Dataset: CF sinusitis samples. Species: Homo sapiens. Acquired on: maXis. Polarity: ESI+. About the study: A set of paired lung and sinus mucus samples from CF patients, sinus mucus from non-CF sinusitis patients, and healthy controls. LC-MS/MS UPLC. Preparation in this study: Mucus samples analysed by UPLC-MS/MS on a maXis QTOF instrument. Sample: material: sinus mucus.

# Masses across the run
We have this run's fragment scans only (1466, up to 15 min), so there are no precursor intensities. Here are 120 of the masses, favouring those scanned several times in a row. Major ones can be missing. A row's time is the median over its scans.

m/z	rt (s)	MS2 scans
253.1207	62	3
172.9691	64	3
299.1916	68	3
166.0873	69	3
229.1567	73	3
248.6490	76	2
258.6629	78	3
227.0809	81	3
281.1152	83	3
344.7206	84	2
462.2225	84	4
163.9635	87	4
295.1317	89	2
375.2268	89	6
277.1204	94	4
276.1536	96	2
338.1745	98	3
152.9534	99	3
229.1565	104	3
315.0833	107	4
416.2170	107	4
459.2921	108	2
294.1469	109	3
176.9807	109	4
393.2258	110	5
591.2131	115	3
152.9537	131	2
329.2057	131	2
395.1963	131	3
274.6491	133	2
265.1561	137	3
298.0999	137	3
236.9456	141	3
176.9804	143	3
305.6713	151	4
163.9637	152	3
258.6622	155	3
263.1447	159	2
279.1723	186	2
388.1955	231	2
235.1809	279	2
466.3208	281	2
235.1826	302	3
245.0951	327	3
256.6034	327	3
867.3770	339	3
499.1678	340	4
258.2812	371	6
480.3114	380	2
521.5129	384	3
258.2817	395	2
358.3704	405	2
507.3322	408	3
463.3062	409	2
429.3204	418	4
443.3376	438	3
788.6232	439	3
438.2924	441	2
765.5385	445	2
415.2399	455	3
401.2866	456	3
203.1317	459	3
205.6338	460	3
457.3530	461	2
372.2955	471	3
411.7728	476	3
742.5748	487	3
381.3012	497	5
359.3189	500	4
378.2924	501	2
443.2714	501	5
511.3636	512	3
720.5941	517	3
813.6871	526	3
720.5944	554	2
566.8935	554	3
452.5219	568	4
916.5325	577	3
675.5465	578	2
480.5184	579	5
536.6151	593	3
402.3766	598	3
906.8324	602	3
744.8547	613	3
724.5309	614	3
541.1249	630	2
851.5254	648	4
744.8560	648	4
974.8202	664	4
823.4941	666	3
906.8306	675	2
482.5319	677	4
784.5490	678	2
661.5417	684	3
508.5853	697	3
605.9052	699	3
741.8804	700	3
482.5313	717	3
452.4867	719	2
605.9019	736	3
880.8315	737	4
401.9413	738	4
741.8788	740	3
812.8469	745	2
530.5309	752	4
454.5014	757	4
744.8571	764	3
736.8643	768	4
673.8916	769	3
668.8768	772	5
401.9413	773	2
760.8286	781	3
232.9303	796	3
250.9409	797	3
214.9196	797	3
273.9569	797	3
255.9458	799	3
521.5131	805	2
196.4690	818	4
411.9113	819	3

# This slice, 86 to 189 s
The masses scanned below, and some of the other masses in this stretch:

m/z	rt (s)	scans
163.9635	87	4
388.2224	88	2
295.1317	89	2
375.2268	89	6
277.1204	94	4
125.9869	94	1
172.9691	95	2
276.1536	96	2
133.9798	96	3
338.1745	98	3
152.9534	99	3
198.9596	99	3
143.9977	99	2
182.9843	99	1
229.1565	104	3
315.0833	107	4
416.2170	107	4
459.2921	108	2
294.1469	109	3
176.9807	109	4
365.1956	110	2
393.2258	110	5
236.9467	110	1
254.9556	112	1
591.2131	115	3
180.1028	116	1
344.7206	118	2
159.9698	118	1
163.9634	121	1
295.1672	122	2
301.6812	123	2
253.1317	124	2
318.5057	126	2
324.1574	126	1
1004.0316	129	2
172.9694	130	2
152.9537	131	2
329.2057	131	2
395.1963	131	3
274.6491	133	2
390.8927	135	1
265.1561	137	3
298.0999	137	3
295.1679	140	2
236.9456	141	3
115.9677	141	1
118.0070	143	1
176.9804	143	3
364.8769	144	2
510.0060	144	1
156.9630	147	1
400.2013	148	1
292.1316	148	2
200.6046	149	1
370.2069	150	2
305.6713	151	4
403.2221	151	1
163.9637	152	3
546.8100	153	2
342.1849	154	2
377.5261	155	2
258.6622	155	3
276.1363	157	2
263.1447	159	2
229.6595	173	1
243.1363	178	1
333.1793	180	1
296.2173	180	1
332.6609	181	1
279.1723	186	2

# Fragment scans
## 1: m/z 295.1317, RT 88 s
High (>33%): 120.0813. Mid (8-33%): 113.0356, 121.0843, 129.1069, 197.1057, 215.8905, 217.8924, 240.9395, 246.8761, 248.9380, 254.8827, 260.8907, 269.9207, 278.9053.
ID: Best ion formula, uncertain: C14H19N2O5+. This scan alone may not settle the call.

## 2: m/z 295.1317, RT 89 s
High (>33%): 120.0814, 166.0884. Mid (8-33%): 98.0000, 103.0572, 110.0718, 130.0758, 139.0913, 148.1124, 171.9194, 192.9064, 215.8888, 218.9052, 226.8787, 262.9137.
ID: [M+H]+ of C14H18N2O5; best candidate, uncertain: Glutamylphenylalanine, NC(CCC(=O)NC(Cc1ccccc1)C(=O)O)C(=O)O. Likely class: Carboxylic acids and derivatives.
Annotated peaks:
- m/z 120.0814 C8H10N+
- m/z 148.1124 C10H14N+
Ranked candidates for C14H18N2O5 [M+H]+:
- 55% Glutamylphenylalanine, NC(CCC(=O)NC(Cc1ccccc1)C(=O)O)C(=O)O
- 3% CC(=O)NC(CO)C(=O)NC(Cc1ccccc1)C(=O)O
- 42% something else

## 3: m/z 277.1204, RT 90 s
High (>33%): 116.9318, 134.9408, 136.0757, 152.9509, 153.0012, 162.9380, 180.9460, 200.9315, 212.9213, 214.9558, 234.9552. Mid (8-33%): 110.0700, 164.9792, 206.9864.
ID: The ion is C14H17N2O4+. This ion alone may not settle the call. Much of the strong signal is not assigned to this ion.

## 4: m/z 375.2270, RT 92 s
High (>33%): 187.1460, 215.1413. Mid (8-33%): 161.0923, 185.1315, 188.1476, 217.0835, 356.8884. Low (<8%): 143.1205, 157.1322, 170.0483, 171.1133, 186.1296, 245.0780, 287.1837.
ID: Best ion formula, uncertain: C16H31N4O6+.
Annotated peaks:
- m/z 161.0923 C6H13N2O3+
- m/z 171.1133 C8H15N2O2+
- m/z 186.1296 C13H16N+
- m/z 187.1460 C9H19N2O2+
- m/z 215.1413 C10H19N2O3+
- m/z 217.0835 C8H13N2O5+
- m/z 245.0780 C9H13N2O6+

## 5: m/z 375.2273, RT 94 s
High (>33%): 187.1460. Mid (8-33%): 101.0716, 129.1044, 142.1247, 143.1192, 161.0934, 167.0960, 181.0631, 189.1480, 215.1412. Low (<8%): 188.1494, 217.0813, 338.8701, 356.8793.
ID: Best ion formula, uncertain: C16H31N4O6+.
Annotated peaks:
- m/z 101.0716 C4H9N2O+
- m/z 143.1192 C7H15N2O+
- m/z 161.0934 C6H13N2O3+
- m/z 187.1460 C9H19N2O2+
- m/z 215.1412 C10H19N2O3+

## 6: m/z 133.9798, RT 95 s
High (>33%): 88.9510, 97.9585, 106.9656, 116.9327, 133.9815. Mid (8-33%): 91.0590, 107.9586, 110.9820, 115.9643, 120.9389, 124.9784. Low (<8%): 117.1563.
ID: Reads as inorganic or metal-containing ion.

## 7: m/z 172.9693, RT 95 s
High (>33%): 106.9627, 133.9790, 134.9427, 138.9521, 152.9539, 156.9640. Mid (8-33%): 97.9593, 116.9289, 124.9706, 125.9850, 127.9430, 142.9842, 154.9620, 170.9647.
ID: Reads as inorganic or metal-containing ion.

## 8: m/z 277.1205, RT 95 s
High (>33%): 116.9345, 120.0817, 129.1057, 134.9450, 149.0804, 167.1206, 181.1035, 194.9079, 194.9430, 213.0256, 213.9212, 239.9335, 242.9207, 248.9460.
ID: Best ion formula, uncertain: C14H17N2O4+. This ion alone may not settle the call. Much of the strong signal is not assigned to this ion.

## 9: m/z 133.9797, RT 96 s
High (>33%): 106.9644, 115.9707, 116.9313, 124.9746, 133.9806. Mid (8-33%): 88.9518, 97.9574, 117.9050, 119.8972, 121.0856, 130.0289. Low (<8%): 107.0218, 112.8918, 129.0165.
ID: Reads as inorganic or metal-containing ion.

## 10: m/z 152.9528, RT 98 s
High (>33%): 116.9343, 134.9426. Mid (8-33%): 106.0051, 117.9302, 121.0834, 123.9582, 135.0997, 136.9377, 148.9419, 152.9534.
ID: Reads as inorganic or metal-containing ion.

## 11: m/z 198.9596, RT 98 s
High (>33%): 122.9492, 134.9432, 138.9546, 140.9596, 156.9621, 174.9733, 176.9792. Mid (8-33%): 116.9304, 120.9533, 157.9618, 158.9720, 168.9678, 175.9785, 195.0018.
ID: Reads as inorganic or metal-containing ion.

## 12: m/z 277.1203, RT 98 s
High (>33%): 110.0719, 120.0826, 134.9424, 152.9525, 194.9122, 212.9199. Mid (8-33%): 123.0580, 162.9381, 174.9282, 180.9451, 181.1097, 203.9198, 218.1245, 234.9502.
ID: Best ion formula, uncertain: C14H17N2O4+. This ion alone may not settle the call. Much of the strong signal is not assigned to this ion.

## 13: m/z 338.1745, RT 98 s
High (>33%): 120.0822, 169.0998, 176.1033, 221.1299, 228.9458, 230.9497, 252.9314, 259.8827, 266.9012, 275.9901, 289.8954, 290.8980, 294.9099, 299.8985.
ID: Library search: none. No formula scored well.

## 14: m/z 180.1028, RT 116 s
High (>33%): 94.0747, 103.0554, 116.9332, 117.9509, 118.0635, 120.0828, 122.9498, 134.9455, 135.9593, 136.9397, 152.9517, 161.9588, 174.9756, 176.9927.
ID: Best ion formula, uncertain: C10H14NO2+. Much of the strong signal is not assigned to this ion.

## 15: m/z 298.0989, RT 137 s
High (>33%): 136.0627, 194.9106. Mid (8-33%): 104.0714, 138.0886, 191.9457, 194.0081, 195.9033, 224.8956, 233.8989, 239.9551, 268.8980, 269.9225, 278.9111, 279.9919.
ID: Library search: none. No formula scored well.

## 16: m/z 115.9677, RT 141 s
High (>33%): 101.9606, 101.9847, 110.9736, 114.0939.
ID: Reads as inorganic or metal-containing ion.

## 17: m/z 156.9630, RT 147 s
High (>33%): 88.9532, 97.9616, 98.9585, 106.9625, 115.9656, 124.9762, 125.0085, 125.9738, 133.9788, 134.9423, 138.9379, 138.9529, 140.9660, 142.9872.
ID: Reads as inorganic or metal-containing ion.

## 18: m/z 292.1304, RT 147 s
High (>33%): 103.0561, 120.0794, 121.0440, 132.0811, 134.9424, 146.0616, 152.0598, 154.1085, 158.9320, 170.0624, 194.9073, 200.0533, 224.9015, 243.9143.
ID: Best ion formula, uncertain: C14H18N3O4+. This scan alone may not settle the call. Much of the strong signal is not assigned to this ion.

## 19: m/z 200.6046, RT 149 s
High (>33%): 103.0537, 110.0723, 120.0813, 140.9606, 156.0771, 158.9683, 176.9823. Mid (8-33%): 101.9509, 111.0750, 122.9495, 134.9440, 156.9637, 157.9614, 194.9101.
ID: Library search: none. No formula scored well.

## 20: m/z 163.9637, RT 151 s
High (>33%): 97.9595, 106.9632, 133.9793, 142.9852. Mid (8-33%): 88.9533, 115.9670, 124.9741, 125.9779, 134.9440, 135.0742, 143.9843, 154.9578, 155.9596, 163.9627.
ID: Reads as inorganic or metal-containing ion.

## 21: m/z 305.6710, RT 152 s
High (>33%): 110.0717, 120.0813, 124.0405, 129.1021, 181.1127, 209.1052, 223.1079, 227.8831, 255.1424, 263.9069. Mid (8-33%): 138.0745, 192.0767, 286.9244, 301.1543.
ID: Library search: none. No formula scored well.

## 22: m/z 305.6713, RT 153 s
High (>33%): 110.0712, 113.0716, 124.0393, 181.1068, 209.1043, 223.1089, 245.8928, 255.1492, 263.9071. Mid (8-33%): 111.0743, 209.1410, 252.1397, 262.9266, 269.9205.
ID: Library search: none. No formula scored well.

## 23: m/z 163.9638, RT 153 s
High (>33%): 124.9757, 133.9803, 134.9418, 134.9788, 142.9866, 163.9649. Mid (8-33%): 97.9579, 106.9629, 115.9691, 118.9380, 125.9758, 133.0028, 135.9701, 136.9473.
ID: Reads as inorganic or metal-containing ion.

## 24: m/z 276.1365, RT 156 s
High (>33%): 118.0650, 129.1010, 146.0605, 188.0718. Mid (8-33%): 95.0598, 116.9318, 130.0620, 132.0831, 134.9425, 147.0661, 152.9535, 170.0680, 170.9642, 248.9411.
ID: Likely formula C14H17N3O3 ([M+H]+, ion C14H18N3O3+). Much of the strong signal is not assigned to this ion.

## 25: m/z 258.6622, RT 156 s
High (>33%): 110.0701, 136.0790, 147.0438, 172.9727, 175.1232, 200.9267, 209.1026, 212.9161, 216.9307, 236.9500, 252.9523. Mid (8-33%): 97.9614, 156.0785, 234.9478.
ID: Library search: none. No formula scored well.

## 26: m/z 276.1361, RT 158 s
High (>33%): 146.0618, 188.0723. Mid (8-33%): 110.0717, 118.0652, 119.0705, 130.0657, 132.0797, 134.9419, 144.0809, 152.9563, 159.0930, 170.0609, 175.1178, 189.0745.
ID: Likely formula C14H17N3O3 ([M+H]+, ion C14H18N3O3+). Likely class: Carboxylic acids and derivatives.
Annotated peaks:
- m/z 110.0717 C5H8N3+
- m/z 118.0652 C8H8N+
- m/z 119.0705 C5H11O3+
- m/z 130.0657 C9H8N+
- m/z 144.0809 C10H10N+
- m/z 159.0930 C10H11N2+
- m/z 170.0609 C11H8NO+
- m/z 188.0723 C11H10NO2+ loss of C3H8N2O

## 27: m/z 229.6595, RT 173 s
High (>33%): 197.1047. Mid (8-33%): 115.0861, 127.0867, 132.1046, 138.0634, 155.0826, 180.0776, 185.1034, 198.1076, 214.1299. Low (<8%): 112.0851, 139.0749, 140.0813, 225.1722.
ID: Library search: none. No formula scored well.

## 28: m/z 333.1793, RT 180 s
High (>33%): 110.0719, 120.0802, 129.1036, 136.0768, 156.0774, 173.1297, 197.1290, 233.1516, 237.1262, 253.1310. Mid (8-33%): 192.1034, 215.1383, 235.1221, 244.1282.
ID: Best ion formula, uncertain: C13H25N4O6+. This spectrum alone may not be enough to confirm it.
Annotated peaks:
- m/z 110.0719 C5H8N3+
- m/z 129.1036 C6H13N2O+
- m/z 136.0768 C8H10NO+
- m/z 156.0774 C6H10N3O2+
- m/z 173.1297 C8H17N2O2+
- m/z 192.1034 C11H14NO2+
- m/z 197.1290 C10H17N2O2+
- m/z 233.1516 C10H21N2O4+
- m/z 253.1310 C11H17N4O3+

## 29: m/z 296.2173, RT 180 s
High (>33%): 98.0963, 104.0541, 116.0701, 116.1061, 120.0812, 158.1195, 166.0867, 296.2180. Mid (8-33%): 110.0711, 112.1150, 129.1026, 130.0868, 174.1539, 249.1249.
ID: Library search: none. No formula scored well.

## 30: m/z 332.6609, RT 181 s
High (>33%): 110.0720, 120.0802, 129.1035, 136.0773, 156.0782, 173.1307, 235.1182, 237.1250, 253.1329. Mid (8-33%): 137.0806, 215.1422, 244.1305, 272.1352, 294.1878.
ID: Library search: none. No formula scored well.

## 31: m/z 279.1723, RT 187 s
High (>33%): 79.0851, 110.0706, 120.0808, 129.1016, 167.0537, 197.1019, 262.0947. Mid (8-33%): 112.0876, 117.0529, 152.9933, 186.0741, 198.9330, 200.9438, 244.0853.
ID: Best ion formula, uncertain: C15H23N2O3+. Much of the strong signal is not assigned to this ion.

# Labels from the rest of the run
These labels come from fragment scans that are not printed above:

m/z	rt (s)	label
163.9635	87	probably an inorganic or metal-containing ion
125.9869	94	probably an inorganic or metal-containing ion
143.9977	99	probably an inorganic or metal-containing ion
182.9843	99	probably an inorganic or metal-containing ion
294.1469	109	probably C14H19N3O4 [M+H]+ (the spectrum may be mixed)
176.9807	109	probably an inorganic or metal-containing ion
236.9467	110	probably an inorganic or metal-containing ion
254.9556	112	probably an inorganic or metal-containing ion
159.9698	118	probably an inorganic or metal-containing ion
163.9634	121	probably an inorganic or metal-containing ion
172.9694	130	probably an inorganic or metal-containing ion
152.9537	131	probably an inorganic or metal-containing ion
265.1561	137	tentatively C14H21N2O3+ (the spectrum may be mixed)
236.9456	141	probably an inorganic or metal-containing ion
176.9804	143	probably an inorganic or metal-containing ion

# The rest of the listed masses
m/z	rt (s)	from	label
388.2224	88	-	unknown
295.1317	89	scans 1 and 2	tentatively Glutamylphenylalanine, C14H18N2O5 [M+H]+
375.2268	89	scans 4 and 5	tentatively C16H31N4O6+
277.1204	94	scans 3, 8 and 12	probably C14H17N2O4+ (the spectrum may be mixed)
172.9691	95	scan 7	probably an inorganic or metal-containing ion
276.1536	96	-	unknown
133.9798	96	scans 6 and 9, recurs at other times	probably an inorganic or metal-containing ion (perhaps background, or a peak's tail)
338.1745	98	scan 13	unknown
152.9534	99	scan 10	probably an inorganic or metal-containing ion
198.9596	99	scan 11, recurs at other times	probably an inorganic or metal-containing ion (perhaps background, or a peak's tail)
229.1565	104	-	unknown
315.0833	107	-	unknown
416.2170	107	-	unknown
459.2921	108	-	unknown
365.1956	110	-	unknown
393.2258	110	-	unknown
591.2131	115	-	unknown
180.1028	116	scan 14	tentatively C10H14NO2+ (the spectrum may be mixed)
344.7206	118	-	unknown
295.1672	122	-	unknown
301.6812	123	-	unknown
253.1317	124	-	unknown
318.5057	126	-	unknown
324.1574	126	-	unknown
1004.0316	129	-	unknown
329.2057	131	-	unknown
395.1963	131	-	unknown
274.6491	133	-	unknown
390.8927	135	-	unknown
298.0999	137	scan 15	unknown
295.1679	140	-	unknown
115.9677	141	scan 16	probably an inorganic or metal-containing ion
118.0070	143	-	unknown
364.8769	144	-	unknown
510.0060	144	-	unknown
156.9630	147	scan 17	probably an inorganic or metal-containing ion
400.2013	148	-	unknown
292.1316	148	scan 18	tentatively C14H18N3O4+ (the spectrum may be mixed)
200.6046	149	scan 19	unknown
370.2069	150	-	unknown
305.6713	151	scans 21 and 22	unknown
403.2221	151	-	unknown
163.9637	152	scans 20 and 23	probably an inorganic or metal-containing ion
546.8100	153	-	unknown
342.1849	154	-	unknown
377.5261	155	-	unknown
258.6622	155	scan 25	unknown
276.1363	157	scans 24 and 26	probably C14H17N3O3 [M+H]+ (the spectrum may be mixed)
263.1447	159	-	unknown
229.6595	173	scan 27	unknown
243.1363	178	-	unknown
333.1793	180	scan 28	tentatively C13H25N4O6+
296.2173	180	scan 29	unknown
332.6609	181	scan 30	unknown
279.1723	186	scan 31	tentatively C15H23N2O3+ (the spectrum may be mixed)